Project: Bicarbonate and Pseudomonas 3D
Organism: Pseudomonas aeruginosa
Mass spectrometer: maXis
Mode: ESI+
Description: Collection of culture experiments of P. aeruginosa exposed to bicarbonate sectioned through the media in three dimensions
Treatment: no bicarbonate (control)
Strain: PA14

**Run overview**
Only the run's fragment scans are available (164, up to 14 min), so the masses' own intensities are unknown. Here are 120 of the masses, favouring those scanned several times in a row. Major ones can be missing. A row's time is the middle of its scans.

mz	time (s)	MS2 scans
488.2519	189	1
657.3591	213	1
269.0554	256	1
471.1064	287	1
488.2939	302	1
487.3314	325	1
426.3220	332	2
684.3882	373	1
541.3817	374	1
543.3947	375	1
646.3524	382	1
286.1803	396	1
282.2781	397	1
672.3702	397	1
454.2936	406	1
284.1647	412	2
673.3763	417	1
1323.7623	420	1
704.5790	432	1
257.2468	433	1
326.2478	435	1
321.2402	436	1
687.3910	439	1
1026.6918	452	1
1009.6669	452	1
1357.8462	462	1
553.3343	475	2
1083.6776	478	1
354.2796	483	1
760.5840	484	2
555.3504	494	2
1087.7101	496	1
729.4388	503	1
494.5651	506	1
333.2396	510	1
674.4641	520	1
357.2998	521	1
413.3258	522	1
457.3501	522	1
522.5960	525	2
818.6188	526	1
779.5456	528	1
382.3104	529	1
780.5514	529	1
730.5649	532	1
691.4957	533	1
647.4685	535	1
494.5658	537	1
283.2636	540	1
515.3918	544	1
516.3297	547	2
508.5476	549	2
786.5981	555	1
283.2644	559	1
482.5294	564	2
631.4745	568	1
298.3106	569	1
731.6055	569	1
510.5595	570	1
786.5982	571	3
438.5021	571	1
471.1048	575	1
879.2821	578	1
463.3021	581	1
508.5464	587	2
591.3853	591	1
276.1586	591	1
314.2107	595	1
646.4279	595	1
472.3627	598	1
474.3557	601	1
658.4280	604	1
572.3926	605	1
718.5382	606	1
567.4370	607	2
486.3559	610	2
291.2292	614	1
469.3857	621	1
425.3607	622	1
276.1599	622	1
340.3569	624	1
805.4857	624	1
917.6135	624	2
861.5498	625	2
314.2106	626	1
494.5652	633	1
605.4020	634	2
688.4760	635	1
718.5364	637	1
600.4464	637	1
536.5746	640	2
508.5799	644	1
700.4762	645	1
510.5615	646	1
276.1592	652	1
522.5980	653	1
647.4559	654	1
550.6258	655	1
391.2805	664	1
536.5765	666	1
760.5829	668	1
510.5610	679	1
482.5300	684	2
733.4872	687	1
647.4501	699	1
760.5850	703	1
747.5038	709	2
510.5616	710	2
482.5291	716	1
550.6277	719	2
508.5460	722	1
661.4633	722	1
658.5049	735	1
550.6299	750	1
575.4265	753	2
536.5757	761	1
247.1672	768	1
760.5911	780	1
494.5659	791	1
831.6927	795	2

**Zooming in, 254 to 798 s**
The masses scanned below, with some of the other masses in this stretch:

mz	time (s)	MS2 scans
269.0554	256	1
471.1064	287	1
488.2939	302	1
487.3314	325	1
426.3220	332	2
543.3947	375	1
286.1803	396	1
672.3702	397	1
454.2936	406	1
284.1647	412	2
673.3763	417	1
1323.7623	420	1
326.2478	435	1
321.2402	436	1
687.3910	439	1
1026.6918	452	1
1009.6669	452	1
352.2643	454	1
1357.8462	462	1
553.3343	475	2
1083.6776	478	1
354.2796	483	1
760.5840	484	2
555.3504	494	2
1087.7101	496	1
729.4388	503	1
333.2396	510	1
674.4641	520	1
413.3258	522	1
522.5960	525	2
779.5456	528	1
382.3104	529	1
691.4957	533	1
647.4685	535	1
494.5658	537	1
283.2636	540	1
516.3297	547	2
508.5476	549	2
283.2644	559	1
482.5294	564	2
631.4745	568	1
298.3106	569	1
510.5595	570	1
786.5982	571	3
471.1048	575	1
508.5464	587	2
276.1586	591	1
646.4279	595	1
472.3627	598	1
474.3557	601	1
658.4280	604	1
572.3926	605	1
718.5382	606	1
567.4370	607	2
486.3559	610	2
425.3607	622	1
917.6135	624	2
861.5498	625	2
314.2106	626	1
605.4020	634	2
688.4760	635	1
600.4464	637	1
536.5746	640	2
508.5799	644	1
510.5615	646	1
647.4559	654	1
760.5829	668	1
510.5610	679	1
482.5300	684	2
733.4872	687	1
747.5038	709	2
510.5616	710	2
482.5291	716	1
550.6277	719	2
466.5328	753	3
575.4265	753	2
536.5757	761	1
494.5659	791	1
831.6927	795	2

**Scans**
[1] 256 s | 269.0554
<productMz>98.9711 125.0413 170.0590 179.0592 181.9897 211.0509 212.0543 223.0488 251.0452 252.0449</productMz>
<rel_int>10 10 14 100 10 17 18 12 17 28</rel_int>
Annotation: [M+H]+ of C14H8N2O4; probably Phenazine-1,6-dicarboxylic acid, O=C(O)c1cccc2nc3c(C(=O)O)cccc3nc12 or a near isomer. Estimated probability 0.74. Class: Diazanaphthalenes.
Ranked candidates for C14H8N2O4 [M+H]+: Phenazine-1,6-dicarboxylic acid, O=C(O)c1cccc2nc3c(C(=O)O)cccc3nc12 (0.40); phenazine-1,4-dicarboxylic acid, O=C(O)c1ccc(C(=O)O)c2nc3ccccc3nc12 (0.10); phenazine-1,9-dicarboxylic acid, O=C(O)c1cccc2nc3cccc(C(=O)O)c3nc12 (0.07); phenazine-1,2-dicarboxylic acid, O=C(O)c1ccc2nc3ccccc3nc2c1C(=O)O (0.03); other (0.40)
Peaks: 170.0590 C11H8NO+ (loss of C3HNO3); 179.0592 C12H7N2+ (loss of C2H2O4); 211.0509 C12H7N2O2+ (loss of C2H2O2); 223.0488 C13H7N2O2+ (loss of CH2O2)

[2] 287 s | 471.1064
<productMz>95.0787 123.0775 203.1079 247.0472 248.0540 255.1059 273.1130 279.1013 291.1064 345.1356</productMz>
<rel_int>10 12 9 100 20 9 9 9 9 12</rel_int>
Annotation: [2M+Na]+ of C13H8N2O2; a weak lead is phenazine-1-carboxylic acid, O=C(O)c1cccc2nc3ccccc3nc12 or something close to it. Another ion of the same compound would help confirm this. Estimated probability 0.56.

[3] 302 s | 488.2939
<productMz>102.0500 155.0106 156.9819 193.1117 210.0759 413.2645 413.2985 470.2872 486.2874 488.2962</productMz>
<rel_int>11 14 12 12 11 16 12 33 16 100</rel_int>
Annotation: Best ion formula, uncertain: C26H43NNaO6+. A better scan would help confirm this.

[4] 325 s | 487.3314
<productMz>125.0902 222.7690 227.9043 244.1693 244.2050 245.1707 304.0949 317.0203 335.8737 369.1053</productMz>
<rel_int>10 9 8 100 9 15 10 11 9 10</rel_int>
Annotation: Best ion formula, uncertain: C32H43N2O2+. Estimated probability 0.54.
Peaks: 244.1693 C16H22NO+; 244.2050 C17H26N+

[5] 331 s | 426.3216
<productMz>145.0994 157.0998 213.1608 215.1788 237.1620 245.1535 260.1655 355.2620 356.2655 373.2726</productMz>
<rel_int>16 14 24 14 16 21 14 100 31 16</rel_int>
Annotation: [M+NH4]+ of C24H40O5; probably cholic acid, CC(CCC(=O)O)C1CCC2C3C(O)CC4CC(O)CCC4(C)C3CC(O)C12C or a near isomer. Some main peaks are unassigned, so the spectrum may be mixed.

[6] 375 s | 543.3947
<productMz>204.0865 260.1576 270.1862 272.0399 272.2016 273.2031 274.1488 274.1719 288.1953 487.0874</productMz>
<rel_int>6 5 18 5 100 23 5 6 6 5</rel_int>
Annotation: Best ion formula, uncertain: C36H51N2O2+. A better scan would help confirm this. Estimated probability 0.81.
Peaks: 270.1862 C18H24NO+; 272.2016 C18H26NO+; 288.1953 C18H26NO2+

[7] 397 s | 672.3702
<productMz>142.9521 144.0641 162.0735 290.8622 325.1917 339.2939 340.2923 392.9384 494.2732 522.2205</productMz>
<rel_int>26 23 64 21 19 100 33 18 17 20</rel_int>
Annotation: Formula: undetermined. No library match.

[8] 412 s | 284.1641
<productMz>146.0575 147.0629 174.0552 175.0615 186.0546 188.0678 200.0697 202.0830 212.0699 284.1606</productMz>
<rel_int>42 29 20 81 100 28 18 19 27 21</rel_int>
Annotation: Best ion formula, uncertain: C18H22NO2+. A better scan would help confirm this. Estimated probability 0.83.
Peaks: 174.0552 C10H8NO2+; 175.0615 C10H9NO2+•; 186.0546 C11H8NO2+ (loss of C7H14); 200.0697 C12H10NO2+ (loss of C6H12); 212.0699 C13H10NO2+ (loss of C5H12)

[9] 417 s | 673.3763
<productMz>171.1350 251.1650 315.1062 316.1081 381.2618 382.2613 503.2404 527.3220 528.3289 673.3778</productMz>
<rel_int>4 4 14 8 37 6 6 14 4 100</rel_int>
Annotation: Likely formula C32H58O13 ([M+Na]+, ion C32H58NaO13+). Estimated probability 0.73.
Ranked candidates for C32H58O13 [M+Na]+: Rha-Rha-C10-C10, CCCCCCCC(CC(=O)O)OC(=O)CC(CCCCCCC)OC1OC(C)C(O)C(O)C1OC1OC(C)C(O)C(O)C1O (0.38); CCCCCCCC(CC(=O)O)OC(=O)CC(CCCCCCC)OC1OC(C)C(O)C(OC2OC(C)C(O)C(O)C2O)C1O (0.06); CCCCCCCC(CC(=O)O)OC(=O)CC(CCCCCCC)OC1(OC2OC(C)C(O)C(O)C2O)COC(C)C(O)C1O (0.06); CC1OC(OC2C(OCCCCCCCCCC(=O)OCCCCCCCCCC(=O)O)OC(C)C(O)C2O)C(O)C(O)C1O (0.04); other (0.46)
Peaks: 251.1650 C15H23O3+; 673.3778 precursor

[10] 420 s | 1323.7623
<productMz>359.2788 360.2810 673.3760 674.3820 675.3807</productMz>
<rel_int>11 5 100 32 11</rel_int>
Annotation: Elutes with scan 9, and together they fit one molecule, C32H58O13, as [M+Na]+ there and [2M+Na]+ here. That would make the ion C64H116NaO26+.

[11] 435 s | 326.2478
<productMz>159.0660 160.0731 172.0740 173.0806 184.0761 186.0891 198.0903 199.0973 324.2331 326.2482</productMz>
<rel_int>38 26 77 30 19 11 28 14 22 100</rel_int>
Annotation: Composition C22H32NO+; not identified further. A better scan would help confirm this.

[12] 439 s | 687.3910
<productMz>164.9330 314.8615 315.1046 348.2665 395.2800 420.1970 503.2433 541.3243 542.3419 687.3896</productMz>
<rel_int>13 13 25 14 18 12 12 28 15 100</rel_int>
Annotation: Best ion formula, uncertain: C33H60NaO13+. A better scan would help confirm this. Estimated probability 0.86.
Peaks: 348.2665 C22H36O3+•; 395.2800 C23H39O5+; 503.2433 C22H40NaO11+; 541.3243 C25H49O12+; 687.3896 precursor

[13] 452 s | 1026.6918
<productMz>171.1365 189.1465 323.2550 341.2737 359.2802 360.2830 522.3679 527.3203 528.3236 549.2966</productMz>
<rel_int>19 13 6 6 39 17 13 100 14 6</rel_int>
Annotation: Composition C52H100NO18+; not identified further. Another ion of the same compound would help confirm this. Some main peaks are unassigned, so the spectrum may be mixed.

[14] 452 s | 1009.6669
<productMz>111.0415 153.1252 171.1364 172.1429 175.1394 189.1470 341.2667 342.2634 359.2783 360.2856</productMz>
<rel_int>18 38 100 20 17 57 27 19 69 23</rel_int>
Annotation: Best ion formula, uncertain: C52H97O18+. Another ion of the same compound would help confirm this. Estimated probability 0.79.
Peaks: 171.1364 C10H19O2+; 189.1470 C10H21O3+; 341.2667 C20H37O4+; 359.2783 C20H39O5+

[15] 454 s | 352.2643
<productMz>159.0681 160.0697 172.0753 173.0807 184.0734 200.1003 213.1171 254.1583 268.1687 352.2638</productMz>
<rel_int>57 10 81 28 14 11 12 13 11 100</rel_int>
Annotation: Likely formula C24H33NO ([M+H]+, ion C24H34NO+). Estimated probability 0.77. Class: Quinolines and derivatives.
Ranked candidates for C24H33NO [M+H]+: 2-pentadeca-6,9-dienyl-1H-quinolin-4-one, CCCCCC=CCC=CCCCCCc1cc(=O)c2ccccc2[nH]1 (0.38); other (0.62)
Peaks: 159.0681 C10H9NO+•; 172.0753 C11H10NO+; 268.1687 C18H22NO+ (loss of C6H12); 352.2638 precursor

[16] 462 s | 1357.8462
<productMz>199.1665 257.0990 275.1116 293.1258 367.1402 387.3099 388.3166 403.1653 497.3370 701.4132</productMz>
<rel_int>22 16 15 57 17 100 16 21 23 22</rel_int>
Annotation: Best ion formula, uncertain: C68H125O26+. A better scan would help confirm this. Estimated probability 0.74.
Ranked candidates for C34H62O13 [2M+H]+: CCCCCCCCCC(CC(=O)OC(CCCCCCC)CC(=O)O)OC1OC(C)C(O)C(O)C1OC1OC(C)C(O)C(O)C1O (0.06); CCCCCCCCCC(CC(=O)O)OC(=O)CC(CCCCCCC)OC1OC(C)C(O)C(O)C1OC1OC(C)C(O)C(O)C1O (0.04); other (0.90)
Peaks: 275.1116 C12H19O7+; 367.1402 C18H23O8+; 387.3099 C22H43O5+; 497.3370 C35H45O2+

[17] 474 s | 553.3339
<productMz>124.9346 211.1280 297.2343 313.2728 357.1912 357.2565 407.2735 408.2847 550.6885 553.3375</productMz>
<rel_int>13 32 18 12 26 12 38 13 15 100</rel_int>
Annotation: Composition C28H50NaO9+; not identified further. A better scan would help confirm this.

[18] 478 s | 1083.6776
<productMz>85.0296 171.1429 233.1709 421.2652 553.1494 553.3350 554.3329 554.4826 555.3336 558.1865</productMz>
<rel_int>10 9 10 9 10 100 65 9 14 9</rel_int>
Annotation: Best ion formula, uncertain: C56H100NaO18+. A better scan would help confirm this. Some main peaks are unassigned, so the spectrum may be mixed.

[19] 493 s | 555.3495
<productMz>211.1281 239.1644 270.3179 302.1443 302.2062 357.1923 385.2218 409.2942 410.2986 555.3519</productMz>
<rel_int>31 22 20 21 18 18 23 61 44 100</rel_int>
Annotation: Composition C28H52NaO9+; not identified further. A better scan would help confirm this.

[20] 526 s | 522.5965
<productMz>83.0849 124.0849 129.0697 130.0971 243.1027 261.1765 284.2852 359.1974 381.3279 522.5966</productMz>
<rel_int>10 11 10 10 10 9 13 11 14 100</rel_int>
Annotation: Best ion formula, uncertain: C36H76N+. A better scan would help confirm this.

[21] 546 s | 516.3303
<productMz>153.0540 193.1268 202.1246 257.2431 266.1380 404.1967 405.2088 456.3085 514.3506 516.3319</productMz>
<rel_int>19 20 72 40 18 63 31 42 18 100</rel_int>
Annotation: Best ion formula, uncertain: C28H47NNaO6+.

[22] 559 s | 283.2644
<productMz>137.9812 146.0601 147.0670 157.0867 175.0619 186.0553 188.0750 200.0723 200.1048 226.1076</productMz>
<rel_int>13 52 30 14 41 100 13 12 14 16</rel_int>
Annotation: Best ion formula, uncertain: C18H35O2+. A better scan would help confirm this. Some main peaks are unassigned, so the spectrum may be mixed.

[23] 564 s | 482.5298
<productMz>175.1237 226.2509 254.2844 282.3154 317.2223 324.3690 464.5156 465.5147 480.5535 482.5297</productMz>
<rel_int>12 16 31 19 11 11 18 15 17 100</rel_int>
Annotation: Ranked ion formulas (unconfirmed): C32H68NO+ 0.60. Top candidate: [M+H]+ of C32H67NO. Assuming C32H68NO+: fragments: 464.5156 C32H66N+, 282.3154 C19H40N+, 254.2844 C17H36N+, 226.2509 C15H32N+. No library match.

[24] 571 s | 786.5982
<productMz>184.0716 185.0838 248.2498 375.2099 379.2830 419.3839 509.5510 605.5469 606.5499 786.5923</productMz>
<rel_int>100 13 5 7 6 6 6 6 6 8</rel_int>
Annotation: Best ion formula, uncertain: C44H85NO8P+. Estimated probability 0.86. Class: Glycerophospholipids.
Peaks: 184.0716 C5H15NO4P+; 185.0838 C12H11NO+•; 379.2830 C23H39O4+; 605.5469 C39H73O4+; 786.5923 precursor

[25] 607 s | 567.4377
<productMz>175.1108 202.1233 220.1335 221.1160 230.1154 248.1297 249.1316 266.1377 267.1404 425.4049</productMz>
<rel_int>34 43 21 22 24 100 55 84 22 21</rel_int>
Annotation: Formula: undetermined. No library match.

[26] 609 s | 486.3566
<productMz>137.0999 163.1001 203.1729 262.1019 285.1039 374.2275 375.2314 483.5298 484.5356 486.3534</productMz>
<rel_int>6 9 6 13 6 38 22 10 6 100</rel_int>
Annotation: Best ion formula, uncertain: C28H49NNaO4+. Another ion of the same compound would help confirm this.

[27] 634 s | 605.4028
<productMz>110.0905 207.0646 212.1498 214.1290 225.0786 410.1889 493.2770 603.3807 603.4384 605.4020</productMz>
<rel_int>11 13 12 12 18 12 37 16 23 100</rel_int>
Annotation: Best ion formula, uncertain: C33H58NaO8+. Another ion of the same compound would help confirm this.

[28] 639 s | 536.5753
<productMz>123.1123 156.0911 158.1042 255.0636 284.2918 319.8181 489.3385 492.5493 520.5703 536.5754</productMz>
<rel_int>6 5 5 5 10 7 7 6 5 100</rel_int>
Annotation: Best ion formula, uncertain: C36H74NO+.

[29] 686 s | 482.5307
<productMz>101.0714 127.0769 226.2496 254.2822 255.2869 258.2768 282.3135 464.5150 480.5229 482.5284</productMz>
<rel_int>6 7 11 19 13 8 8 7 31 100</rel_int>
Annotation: By mass alone: 101.0714 C4H9N2O+. Formula: undetermined. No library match.

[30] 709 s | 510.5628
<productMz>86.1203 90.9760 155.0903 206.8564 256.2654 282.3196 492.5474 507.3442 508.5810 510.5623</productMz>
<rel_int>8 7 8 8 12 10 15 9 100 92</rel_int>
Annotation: Best ion formula, uncertain: C34H72NO+. A better scan would help confirm this.

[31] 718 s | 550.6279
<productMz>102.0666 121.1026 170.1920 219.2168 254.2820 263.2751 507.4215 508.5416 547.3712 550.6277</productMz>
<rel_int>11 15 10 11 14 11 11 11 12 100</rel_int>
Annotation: Best ion formula, uncertain: C38H80N+.

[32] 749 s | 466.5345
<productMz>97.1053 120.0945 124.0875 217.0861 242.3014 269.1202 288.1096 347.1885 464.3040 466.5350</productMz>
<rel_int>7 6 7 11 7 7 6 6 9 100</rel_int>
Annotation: Best ion formula, uncertain: C32H68N+.

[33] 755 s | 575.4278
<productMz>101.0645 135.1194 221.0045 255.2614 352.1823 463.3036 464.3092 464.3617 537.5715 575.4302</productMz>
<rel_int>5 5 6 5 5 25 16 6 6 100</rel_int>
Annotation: Best ion formula, uncertain: C33H60NaO6+. A better scan would help confirm this.

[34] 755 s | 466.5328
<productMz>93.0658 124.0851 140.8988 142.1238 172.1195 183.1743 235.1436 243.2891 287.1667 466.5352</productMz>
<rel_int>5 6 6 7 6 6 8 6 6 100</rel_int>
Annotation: Best ion formula, uncertain: C32H68N+. A better scan would help confirm this.

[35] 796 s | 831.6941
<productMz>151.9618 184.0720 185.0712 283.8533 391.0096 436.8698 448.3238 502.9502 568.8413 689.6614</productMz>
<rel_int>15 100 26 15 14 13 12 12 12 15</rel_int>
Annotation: Likely the lipid SM 42:0;O4 (C47H97N2O8P, [M+H-H2O]+).

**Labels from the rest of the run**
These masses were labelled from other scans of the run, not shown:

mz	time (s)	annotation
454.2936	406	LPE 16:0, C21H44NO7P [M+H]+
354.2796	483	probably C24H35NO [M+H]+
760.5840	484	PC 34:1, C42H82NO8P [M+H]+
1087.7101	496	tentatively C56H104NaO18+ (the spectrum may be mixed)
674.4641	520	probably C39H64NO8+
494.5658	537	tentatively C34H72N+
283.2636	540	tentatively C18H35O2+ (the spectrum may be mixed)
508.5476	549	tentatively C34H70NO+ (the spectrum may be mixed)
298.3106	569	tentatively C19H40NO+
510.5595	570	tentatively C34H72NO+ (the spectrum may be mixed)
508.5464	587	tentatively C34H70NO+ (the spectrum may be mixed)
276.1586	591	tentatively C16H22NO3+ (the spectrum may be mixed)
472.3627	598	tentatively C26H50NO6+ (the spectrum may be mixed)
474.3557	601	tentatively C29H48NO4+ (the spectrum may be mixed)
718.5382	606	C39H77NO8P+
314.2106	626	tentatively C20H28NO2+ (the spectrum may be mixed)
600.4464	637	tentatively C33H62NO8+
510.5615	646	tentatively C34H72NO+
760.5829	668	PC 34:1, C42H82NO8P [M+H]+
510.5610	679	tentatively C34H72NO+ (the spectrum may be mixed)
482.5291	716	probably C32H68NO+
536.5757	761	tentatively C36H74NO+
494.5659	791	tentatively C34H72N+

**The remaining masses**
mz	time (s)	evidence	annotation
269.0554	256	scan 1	likely Phenazine-1,6-dicarboxylic acid or an isomer, C14H8N2O4 [M+H]+
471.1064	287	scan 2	tentatively phenazine-1-carboxylic acid or an isomer, C13H8N2O2 [2M+Na]+
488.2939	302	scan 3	tentatively C26H43NNaO6+
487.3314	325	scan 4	tentatively C32H43N2O2+
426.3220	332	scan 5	likely cholic acid or an isomer, C24H40O5 [M+NH4]+ (the spectrum may be mixed)
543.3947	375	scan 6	tentatively C36H51N2O2+
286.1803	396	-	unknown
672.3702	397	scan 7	unknown
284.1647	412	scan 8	tentatively C18H22NO2+
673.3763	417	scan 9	probably C32H58O13 [M+Na]+
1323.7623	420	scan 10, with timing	probably [2M+Na]+ of the molecule that gives 673.3763 (C32H58O13)
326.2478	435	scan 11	probably C22H32NO+
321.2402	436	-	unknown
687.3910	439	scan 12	tentatively C33H60NaO13+
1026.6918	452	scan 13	probably C52H100NO18+ (the spectrum may be mixed)
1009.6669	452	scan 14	tentatively C52H97O18+
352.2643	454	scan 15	probably C24H33NO [M+H]+
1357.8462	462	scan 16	tentatively C68H125O26+
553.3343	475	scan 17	probably C28H50NaO9+
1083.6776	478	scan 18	tentatively C56H100NaO18+ (the spectrum may be mixed)
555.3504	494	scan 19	probably C28H52NaO9+
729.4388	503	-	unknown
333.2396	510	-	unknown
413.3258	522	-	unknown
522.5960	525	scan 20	tentatively C36H76N+
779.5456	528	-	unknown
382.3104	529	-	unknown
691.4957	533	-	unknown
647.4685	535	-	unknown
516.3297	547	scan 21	tentatively C28H47NNaO6+
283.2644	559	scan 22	tentatively C18H35O2+ (the spectrum may be mixed)
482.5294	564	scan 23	unknown
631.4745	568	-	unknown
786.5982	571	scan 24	tentatively C44H85NO8P+
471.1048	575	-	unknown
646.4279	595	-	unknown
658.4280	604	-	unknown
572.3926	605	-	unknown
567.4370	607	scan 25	unknown
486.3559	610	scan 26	tentatively C28H49NNaO4+
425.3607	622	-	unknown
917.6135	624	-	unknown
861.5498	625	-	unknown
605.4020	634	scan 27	tentatively C33H58NaO8+
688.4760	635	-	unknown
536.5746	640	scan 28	tentatively C36H74NO+
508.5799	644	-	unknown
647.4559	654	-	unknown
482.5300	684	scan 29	unknown
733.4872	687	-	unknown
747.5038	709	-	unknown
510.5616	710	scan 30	tentatively C34H72NO+
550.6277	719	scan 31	tentatively C38H80N+
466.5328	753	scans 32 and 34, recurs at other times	tentatively C32H68N+ (perhaps background, or a peak's tail)
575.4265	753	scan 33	tentatively C33H60NaO6+
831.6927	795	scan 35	likely SM 42:0;O4, C47H97N2O8P [M+H-H2O]+

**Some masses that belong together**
- At 417 s, 2 masses probably come from one molecule, C32H58O13: 673.3763 [M+Na]+ and 1323.7623 [2M+Na]+.